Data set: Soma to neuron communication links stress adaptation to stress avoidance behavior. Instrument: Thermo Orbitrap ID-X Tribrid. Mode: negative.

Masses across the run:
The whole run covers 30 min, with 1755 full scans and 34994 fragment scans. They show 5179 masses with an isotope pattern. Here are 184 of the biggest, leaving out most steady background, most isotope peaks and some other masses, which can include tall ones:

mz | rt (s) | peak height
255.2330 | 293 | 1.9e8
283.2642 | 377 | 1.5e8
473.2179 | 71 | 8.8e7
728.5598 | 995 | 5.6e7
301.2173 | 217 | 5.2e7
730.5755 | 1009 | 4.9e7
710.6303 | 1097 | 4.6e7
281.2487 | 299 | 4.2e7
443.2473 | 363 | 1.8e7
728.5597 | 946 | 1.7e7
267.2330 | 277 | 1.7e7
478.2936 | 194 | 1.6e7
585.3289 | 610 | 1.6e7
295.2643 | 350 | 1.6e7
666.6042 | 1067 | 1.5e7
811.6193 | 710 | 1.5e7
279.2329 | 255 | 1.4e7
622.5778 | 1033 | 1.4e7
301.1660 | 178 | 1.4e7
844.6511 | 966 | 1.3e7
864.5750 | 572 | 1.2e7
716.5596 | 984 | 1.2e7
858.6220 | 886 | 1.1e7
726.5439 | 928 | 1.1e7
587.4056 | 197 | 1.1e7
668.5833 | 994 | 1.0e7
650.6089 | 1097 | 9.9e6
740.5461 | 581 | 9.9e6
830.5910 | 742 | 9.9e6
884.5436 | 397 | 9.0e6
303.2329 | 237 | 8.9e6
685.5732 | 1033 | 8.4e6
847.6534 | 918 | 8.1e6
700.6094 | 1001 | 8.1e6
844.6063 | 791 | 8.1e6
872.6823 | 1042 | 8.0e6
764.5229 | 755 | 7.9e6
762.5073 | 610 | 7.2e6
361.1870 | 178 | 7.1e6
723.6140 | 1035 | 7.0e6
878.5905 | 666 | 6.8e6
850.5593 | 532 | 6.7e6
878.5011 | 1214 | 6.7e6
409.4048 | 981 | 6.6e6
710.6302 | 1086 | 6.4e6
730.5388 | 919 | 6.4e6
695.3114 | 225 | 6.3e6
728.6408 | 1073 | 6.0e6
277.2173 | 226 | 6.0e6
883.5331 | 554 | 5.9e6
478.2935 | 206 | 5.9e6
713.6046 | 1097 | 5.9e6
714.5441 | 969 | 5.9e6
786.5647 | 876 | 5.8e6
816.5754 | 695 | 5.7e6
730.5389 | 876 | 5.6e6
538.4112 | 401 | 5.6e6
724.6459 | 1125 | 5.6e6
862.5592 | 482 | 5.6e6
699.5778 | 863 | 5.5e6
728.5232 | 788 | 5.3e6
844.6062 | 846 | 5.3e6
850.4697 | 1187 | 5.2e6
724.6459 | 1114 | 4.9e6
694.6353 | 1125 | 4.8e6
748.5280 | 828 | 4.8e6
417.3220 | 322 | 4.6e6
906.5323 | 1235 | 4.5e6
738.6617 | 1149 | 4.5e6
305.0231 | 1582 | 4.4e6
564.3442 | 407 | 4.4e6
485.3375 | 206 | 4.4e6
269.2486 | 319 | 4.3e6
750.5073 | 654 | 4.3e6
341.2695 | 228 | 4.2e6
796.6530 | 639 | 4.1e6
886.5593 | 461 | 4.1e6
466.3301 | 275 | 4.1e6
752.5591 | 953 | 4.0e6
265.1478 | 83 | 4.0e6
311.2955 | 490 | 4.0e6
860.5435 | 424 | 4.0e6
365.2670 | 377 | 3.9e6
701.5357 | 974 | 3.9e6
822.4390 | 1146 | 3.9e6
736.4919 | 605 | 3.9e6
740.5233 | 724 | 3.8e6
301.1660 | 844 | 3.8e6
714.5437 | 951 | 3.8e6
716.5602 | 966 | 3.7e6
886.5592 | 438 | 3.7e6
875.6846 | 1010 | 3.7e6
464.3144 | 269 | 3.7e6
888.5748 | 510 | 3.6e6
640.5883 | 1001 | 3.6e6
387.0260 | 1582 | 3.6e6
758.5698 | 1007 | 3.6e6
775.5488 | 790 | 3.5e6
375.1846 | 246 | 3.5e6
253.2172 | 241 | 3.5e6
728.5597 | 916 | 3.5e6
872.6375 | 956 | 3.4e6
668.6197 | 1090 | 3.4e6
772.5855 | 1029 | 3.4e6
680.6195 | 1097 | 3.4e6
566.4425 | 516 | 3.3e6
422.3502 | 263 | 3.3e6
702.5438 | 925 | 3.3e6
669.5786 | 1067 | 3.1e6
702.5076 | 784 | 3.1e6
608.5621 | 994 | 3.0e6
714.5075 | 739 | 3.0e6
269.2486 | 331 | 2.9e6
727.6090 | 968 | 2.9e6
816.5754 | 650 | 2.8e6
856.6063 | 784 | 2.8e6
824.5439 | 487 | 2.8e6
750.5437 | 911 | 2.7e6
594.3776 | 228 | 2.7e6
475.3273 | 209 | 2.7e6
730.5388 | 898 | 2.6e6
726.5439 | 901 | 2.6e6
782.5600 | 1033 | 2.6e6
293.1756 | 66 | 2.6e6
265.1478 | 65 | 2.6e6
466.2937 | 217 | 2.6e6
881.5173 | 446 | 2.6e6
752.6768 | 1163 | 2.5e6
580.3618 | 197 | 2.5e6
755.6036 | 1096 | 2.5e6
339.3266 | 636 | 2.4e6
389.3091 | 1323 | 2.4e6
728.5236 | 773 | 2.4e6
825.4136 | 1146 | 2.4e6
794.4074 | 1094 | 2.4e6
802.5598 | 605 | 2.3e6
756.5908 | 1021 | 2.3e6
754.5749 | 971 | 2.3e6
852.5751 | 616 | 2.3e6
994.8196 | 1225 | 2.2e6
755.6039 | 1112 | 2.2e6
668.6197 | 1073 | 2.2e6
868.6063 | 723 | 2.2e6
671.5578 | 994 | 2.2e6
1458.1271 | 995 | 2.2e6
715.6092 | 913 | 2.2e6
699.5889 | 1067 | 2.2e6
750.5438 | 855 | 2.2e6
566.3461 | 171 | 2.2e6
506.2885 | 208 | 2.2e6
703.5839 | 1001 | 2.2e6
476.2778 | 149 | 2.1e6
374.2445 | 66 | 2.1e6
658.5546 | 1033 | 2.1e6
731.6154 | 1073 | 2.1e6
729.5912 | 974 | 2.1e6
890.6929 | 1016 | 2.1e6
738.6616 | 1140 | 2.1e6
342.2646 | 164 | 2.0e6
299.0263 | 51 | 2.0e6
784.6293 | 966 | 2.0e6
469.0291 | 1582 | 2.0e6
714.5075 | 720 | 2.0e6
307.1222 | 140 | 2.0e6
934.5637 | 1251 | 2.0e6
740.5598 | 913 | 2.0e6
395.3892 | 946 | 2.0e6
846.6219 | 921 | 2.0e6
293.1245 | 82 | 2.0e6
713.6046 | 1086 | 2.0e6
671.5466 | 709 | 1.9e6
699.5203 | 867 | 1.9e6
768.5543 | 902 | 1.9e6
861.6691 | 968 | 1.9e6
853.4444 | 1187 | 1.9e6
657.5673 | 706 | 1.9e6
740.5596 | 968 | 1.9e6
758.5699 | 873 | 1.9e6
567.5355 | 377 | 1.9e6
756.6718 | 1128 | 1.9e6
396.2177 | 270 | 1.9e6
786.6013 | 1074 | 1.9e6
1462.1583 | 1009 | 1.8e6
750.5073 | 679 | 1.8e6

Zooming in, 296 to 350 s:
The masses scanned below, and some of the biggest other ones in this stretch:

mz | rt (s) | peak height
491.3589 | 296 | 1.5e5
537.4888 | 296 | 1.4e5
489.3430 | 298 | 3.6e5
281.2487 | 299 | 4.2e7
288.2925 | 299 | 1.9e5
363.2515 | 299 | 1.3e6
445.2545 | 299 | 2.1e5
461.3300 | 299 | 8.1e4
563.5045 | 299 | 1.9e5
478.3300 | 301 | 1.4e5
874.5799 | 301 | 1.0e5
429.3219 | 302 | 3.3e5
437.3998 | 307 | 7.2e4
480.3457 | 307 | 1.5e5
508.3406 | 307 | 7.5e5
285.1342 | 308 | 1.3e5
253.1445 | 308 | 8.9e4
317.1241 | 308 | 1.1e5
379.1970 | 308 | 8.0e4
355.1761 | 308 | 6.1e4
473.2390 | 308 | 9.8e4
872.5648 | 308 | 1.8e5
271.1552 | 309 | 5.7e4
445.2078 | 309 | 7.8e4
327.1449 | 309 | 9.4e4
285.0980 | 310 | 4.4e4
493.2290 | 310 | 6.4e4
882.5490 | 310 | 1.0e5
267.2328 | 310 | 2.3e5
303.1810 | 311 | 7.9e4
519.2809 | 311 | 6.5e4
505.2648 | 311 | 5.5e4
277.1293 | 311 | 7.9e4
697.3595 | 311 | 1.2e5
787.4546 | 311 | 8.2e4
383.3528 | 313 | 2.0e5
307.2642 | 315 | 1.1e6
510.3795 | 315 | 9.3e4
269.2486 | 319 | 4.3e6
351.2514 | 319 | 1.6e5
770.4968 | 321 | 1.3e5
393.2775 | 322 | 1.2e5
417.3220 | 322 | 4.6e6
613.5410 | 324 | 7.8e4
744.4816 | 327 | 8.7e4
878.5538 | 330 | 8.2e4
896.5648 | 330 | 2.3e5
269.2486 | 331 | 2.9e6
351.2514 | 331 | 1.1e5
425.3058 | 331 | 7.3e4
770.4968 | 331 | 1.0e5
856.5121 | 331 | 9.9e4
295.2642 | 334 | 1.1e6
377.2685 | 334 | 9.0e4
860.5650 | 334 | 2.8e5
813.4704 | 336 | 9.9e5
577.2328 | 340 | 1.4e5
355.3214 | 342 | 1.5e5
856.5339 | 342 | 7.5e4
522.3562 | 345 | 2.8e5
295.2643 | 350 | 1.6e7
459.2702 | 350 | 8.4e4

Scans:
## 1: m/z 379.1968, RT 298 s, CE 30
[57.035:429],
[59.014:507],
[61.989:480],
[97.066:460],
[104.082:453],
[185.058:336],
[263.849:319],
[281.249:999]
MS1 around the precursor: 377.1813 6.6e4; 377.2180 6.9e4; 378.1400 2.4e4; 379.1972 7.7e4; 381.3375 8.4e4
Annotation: Ion formula probably C17H31O9-. A better scan would help confirm this. Much of the strong signal is not assigned to this ion.

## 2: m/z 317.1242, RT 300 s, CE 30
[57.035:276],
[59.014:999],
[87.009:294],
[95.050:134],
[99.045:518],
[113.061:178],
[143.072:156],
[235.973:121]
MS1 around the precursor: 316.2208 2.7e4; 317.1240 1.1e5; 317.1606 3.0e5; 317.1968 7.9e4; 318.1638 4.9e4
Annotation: Ion formula probably C14H21O8-. (p = 0.57) The spectrum may be mixed.
Peak formulas, by exact mass:
  57.035 C3H5O-
  59.014 C2H3O2-
  87.009 C3H3O3-
  95.050 C6H7O-
  99.045 C5H7O2-
  113.061 C6H9O2-
  143.072 C7H11O3-

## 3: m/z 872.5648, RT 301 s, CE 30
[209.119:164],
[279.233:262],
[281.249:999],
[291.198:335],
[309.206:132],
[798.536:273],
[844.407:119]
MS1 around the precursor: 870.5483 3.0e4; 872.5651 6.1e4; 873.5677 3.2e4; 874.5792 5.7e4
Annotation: Ion formula probably C46H83NO12P-. (p = 0.63). Class: Glycerophospholipids.
Peak formulas, by exact mass:
  279.233 C18H31O2-
  281.249 C18H33O2-

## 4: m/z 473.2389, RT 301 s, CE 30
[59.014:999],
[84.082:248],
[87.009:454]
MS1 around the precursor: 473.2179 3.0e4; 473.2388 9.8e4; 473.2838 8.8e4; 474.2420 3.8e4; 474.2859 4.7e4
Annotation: Ion formula probably C23H37O10-. A better scan would help confirm this. (p = 0.84) The spectrum may be mixed.
Peak formulas, by exact mass:
  59.014 C2H3O2-
  87.009 C3H3O3-

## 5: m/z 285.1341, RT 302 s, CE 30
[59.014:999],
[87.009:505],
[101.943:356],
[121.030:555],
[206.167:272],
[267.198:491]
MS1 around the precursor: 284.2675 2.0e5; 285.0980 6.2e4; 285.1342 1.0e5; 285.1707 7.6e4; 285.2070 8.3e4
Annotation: Ion formula probably C14H21O6-. (p = 0.57) The spectrum may be mixed.
Peak formulas, by exact mass:
  59.014 C2H3O2-
  87.009 C3H3O3-
  121.030 C7H5O2-

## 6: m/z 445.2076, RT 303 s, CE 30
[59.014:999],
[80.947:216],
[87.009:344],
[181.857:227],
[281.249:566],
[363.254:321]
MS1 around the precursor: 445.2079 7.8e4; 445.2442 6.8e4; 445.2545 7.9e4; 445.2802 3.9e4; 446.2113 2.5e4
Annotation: Ion formula probably C21H33O10-. Another ion of the same compound would help confirm this. (p = 0.89) The spectrum may be mixed.
Peak formulas, by exact mass:
  59.014 C2H3O2-
  87.009 C3H3O3-

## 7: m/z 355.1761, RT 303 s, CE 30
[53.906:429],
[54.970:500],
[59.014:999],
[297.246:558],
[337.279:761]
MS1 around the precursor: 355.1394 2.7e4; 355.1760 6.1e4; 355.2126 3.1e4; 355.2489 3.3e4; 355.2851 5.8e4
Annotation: Ion formula probably C18H27O7-. A better scan would help confirm this. Much of the strong signal is not assigned to this ion. The spectrum may be mixed.

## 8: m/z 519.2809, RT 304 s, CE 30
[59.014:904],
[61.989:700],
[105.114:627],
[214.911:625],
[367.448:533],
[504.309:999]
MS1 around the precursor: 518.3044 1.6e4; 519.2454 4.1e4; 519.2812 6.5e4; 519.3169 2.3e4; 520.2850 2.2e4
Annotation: Ion formula probably C25H43O11-. Another ion of the same compound would help confirm this. Much of the strong signal is not assigned to this ion. The spectrum may be mixed.

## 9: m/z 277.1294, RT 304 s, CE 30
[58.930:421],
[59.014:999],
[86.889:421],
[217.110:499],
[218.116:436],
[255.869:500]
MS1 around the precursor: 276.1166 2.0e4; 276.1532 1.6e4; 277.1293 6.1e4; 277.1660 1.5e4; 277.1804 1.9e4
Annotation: Ion formula C12H21O7-; adduct and structure open. A better scan would help confirm this.

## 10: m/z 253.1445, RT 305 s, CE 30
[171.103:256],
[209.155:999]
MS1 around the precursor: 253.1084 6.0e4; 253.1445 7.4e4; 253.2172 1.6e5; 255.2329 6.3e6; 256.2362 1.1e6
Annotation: Ion C14H21O4-, likely [M-H]- of C14H22O4; structure open. (p = 0.79) The spectrum may be mixed.
Ranked candidates for C14H22O4 [M-H]-:
  C=C1C(=O)OC(CCCCCCCC)C1C(=O)O: 14%
  none of these: 86%
Peak formulas, by exact mass:
  171.103 C9H15O3- loss of C5H6O
  209.155 C13H21O2- loss of CO2

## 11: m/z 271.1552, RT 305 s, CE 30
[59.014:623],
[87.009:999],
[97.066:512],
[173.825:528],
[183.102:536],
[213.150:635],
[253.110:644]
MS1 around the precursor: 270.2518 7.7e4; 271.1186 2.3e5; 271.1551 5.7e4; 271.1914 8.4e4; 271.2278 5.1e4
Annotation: Ion formula C14H23O5-; adduct and structure open. A better scan would help confirm this. (p = 0.95) The spectrum may be mixed.
Peak formulas, by exact mass:
  59.014 C2H3O2-
  87.009 C3H3O3-
  97.066 C6H9O-
  183.102 C10H15O3- loss of C4H8O2
  213.150 C12H21O3- loss of C2H2O2

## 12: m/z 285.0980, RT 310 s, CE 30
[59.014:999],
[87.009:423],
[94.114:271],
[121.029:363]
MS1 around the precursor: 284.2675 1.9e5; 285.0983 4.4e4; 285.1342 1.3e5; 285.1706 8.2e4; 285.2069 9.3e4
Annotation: Ion formula probably C13H17O7-. A better scan would help confirm this. (p = 0.89) The spectrum may be mixed.
Peak formulas, by exact mass:
  59.014 C2H3O2-
  87.009 C3H3O3-
  121.029 C7H5O2-

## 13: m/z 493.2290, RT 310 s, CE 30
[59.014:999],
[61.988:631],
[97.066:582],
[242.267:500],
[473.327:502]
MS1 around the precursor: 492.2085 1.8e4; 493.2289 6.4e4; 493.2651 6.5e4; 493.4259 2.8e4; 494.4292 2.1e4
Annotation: Ion formula C22H37O12-; adduct and structure open. Another ion of the same compound would help confirm this. The spectrum may be mixed.

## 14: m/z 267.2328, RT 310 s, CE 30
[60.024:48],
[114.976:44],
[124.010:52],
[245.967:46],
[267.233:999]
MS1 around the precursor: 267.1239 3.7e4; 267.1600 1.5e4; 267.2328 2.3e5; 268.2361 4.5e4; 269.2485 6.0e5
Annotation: Ion formula C17H31O2-; adduct and structure open. A better scan would help confirm this.

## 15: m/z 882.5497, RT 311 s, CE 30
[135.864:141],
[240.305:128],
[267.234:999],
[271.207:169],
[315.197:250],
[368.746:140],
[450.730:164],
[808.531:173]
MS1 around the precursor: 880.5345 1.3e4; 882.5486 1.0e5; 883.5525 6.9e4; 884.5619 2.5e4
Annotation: Tentatively CCCCCCC=CCCCCCCCCCC(=O)OCC(COP(=O)([O-])OCC[N+](C)(C)C)OC(=O)CCCC=CCC1C=CC(=O)C1C=CC(O)CCCCC or a related isomer (C46H80NO10P, [M+HCOO]-). (p = 0.52).
Peak formulas, by exact mass:
  267.234 C17H31O2-
  271.207 C19H27O-
  315.197 C20H27O3-

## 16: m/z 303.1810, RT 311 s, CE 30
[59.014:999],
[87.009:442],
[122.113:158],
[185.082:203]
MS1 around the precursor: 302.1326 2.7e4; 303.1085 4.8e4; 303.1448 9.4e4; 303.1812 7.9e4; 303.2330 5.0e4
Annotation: Ion formula probably C15H27O6-. (p = 0.62) The spectrum may be mixed.
Peak formulas, by exact mass:
  59.014 C2H3O2-
  87.009 C3H3O3-
  185.082 C9H13O4-

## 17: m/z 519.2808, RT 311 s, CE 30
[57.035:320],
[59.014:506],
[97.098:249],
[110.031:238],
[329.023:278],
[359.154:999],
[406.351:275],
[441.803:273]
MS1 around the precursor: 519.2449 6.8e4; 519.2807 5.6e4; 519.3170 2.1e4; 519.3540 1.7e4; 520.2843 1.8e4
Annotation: Ion formula probably C25H43O11-. Another ion of the same compound would help confirm this. The spectrum may be mixed.

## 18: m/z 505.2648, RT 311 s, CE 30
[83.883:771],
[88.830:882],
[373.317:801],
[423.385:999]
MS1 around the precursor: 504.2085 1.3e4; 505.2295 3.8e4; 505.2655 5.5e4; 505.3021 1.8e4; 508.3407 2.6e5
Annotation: Ion formula probably C24H41O11-. Another ion of the same compound would help confirm this. Much of the strong signal is not assigned to this ion.

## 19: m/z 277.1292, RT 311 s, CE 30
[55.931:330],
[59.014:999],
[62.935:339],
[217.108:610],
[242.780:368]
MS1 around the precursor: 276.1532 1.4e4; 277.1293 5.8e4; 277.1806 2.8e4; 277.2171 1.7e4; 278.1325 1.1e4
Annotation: Ion formula probably C12H21O7-. (p = 0.86).
Peak formulas, by exact mass:
  59.014 C2H3O2-
  217.108 C10H17O5- loss of C2H4O2

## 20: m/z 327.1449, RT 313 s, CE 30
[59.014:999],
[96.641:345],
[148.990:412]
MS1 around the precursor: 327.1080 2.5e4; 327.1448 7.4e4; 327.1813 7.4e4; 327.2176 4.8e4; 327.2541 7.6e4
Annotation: Ion formula probably C16H23O7-. A better scan would help confirm this. (p = 0.72) The spectrum may be mixed.
Peak formulas, by exact mass:
  59.014 C2H3O2-

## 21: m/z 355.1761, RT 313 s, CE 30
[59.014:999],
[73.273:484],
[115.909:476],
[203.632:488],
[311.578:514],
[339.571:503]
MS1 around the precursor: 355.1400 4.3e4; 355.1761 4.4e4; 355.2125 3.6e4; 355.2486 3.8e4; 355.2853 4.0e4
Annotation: Ion formula probably C18H27O7-. A better scan would help confirm this. Much of the strong signal is not assigned to this ion. The spectrum may be mixed.

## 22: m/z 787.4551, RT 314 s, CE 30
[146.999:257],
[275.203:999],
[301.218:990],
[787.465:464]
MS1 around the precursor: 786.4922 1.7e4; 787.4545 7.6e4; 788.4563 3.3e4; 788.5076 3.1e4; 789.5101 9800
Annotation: Ion formula probably C44H68O10P-.

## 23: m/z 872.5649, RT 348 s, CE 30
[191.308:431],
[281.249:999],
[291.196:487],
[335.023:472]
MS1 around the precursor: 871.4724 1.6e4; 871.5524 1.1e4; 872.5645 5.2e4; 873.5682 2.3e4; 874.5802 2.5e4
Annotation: Ion C46H83NO12P-, likely [M-H]- of C46H84NO12P; structure open. (p = 0.72). Class: Glycerophospholipids.
Peak formulas, by exact mass:
  281.249 C18H33O2-
  291.196 C18H27O3-

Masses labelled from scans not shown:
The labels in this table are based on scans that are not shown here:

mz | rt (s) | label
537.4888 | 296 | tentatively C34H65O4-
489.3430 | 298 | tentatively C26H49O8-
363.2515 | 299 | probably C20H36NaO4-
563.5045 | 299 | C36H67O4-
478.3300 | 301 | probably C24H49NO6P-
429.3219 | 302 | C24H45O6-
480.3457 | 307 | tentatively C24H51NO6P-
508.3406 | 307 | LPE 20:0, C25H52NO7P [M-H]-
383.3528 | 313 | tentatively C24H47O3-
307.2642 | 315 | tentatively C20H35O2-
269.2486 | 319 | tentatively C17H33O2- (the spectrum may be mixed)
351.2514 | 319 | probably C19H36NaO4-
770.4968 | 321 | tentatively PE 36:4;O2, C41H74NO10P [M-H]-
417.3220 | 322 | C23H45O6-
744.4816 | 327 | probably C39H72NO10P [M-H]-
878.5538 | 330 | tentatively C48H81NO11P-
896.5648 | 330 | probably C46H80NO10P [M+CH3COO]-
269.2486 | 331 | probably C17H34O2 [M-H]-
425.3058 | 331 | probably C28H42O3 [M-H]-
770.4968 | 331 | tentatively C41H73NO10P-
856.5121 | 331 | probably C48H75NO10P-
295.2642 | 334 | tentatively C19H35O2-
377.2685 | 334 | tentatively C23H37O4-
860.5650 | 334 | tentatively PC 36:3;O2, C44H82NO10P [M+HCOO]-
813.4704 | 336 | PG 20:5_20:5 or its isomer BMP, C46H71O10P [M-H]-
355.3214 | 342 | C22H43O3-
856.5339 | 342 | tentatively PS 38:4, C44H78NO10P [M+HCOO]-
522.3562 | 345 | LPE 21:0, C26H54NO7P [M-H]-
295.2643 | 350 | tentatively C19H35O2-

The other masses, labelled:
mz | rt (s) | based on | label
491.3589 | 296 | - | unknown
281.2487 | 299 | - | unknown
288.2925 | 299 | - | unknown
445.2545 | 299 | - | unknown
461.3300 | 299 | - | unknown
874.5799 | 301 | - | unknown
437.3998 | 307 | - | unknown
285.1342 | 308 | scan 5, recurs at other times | tentatively C14H21O6- (the spectrum may be mixed) (perhaps background, or a peak's tail)
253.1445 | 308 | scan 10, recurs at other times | probably C14H22O4 [M-H]- (the spectrum may be mixed) (perhaps background, or a peak's tail)
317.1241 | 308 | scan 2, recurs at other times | tentatively C14H21O8- (the spectrum may be mixed) (perhaps background, or a peak's tail)
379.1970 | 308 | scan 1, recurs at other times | tentatively C17H31O9- (the spectrum may be mixed) (perhaps background, or a peak's tail)
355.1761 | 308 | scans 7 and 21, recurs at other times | tentatively C18H27O7- (the spectrum may be mixed) (perhaps background, or a peak's tail)
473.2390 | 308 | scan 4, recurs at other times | tentatively C23H37O10- (the spectrum may be mixed) (perhaps background, or a peak's tail)
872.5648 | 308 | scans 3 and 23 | probably C46H84NO12P [M-H]-
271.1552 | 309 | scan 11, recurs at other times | probably C14H23O5- (the spectrum may be mixed) (perhaps background, or a peak's tail)
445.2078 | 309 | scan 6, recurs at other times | tentatively C21H33O10- (the spectrum may be mixed) (perhaps background, or a peak's tail)
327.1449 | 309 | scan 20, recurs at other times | tentatively C16H23O7- (the spectrum may be mixed) (perhaps background, or a peak's tail)
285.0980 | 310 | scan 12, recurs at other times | tentatively C13H17O7- (the spectrum may be mixed) (perhaps background, or a peak's tail)
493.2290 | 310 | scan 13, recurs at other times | probably C22H37O12- (the spectrum may be mixed) (perhaps background, or a peak's tail)
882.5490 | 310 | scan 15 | tentatively CCCCCCC=CCCCCCCCCCC(=O)OCC(COP(=O)([O-])OCC[N+](C)(C)C)OC(=O)CCCC=CCC1C=CC(=O)C1C=CC(O)CCCCC or an isomer, C46H80NO10P [M+HCOO]-
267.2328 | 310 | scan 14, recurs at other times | probably C17H31O2- (perhaps background, or a peak's tail)
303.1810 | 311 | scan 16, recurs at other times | tentatively C15H27O6- (the spectrum may be mixed) (perhaps background, or a peak's tail)
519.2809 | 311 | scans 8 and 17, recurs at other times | tentatively C25H43O11- (the spectrum may be mixed) (perhaps background, or a peak's tail)
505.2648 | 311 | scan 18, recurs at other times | tentatively C24H41O11- (the spectrum may be mixed) (perhaps background, or a peak's tail)
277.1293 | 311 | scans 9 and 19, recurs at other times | probably C12H21O7- (perhaps background, or a peak's tail)
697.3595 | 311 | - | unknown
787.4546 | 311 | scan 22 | tentatively C44H68O10P-
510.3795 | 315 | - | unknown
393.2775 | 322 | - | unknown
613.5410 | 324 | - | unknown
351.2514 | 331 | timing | probably [M-H+CH3COONa]- of the molecule that gives 269.2486 (C17H34O2)
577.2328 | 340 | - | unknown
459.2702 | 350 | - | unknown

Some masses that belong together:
- At 331 s, 2 masses probably come from one molecule, C17H34O2: 269.2486 [M-H]- and 351.2514 [M-H+CH3COONa]-.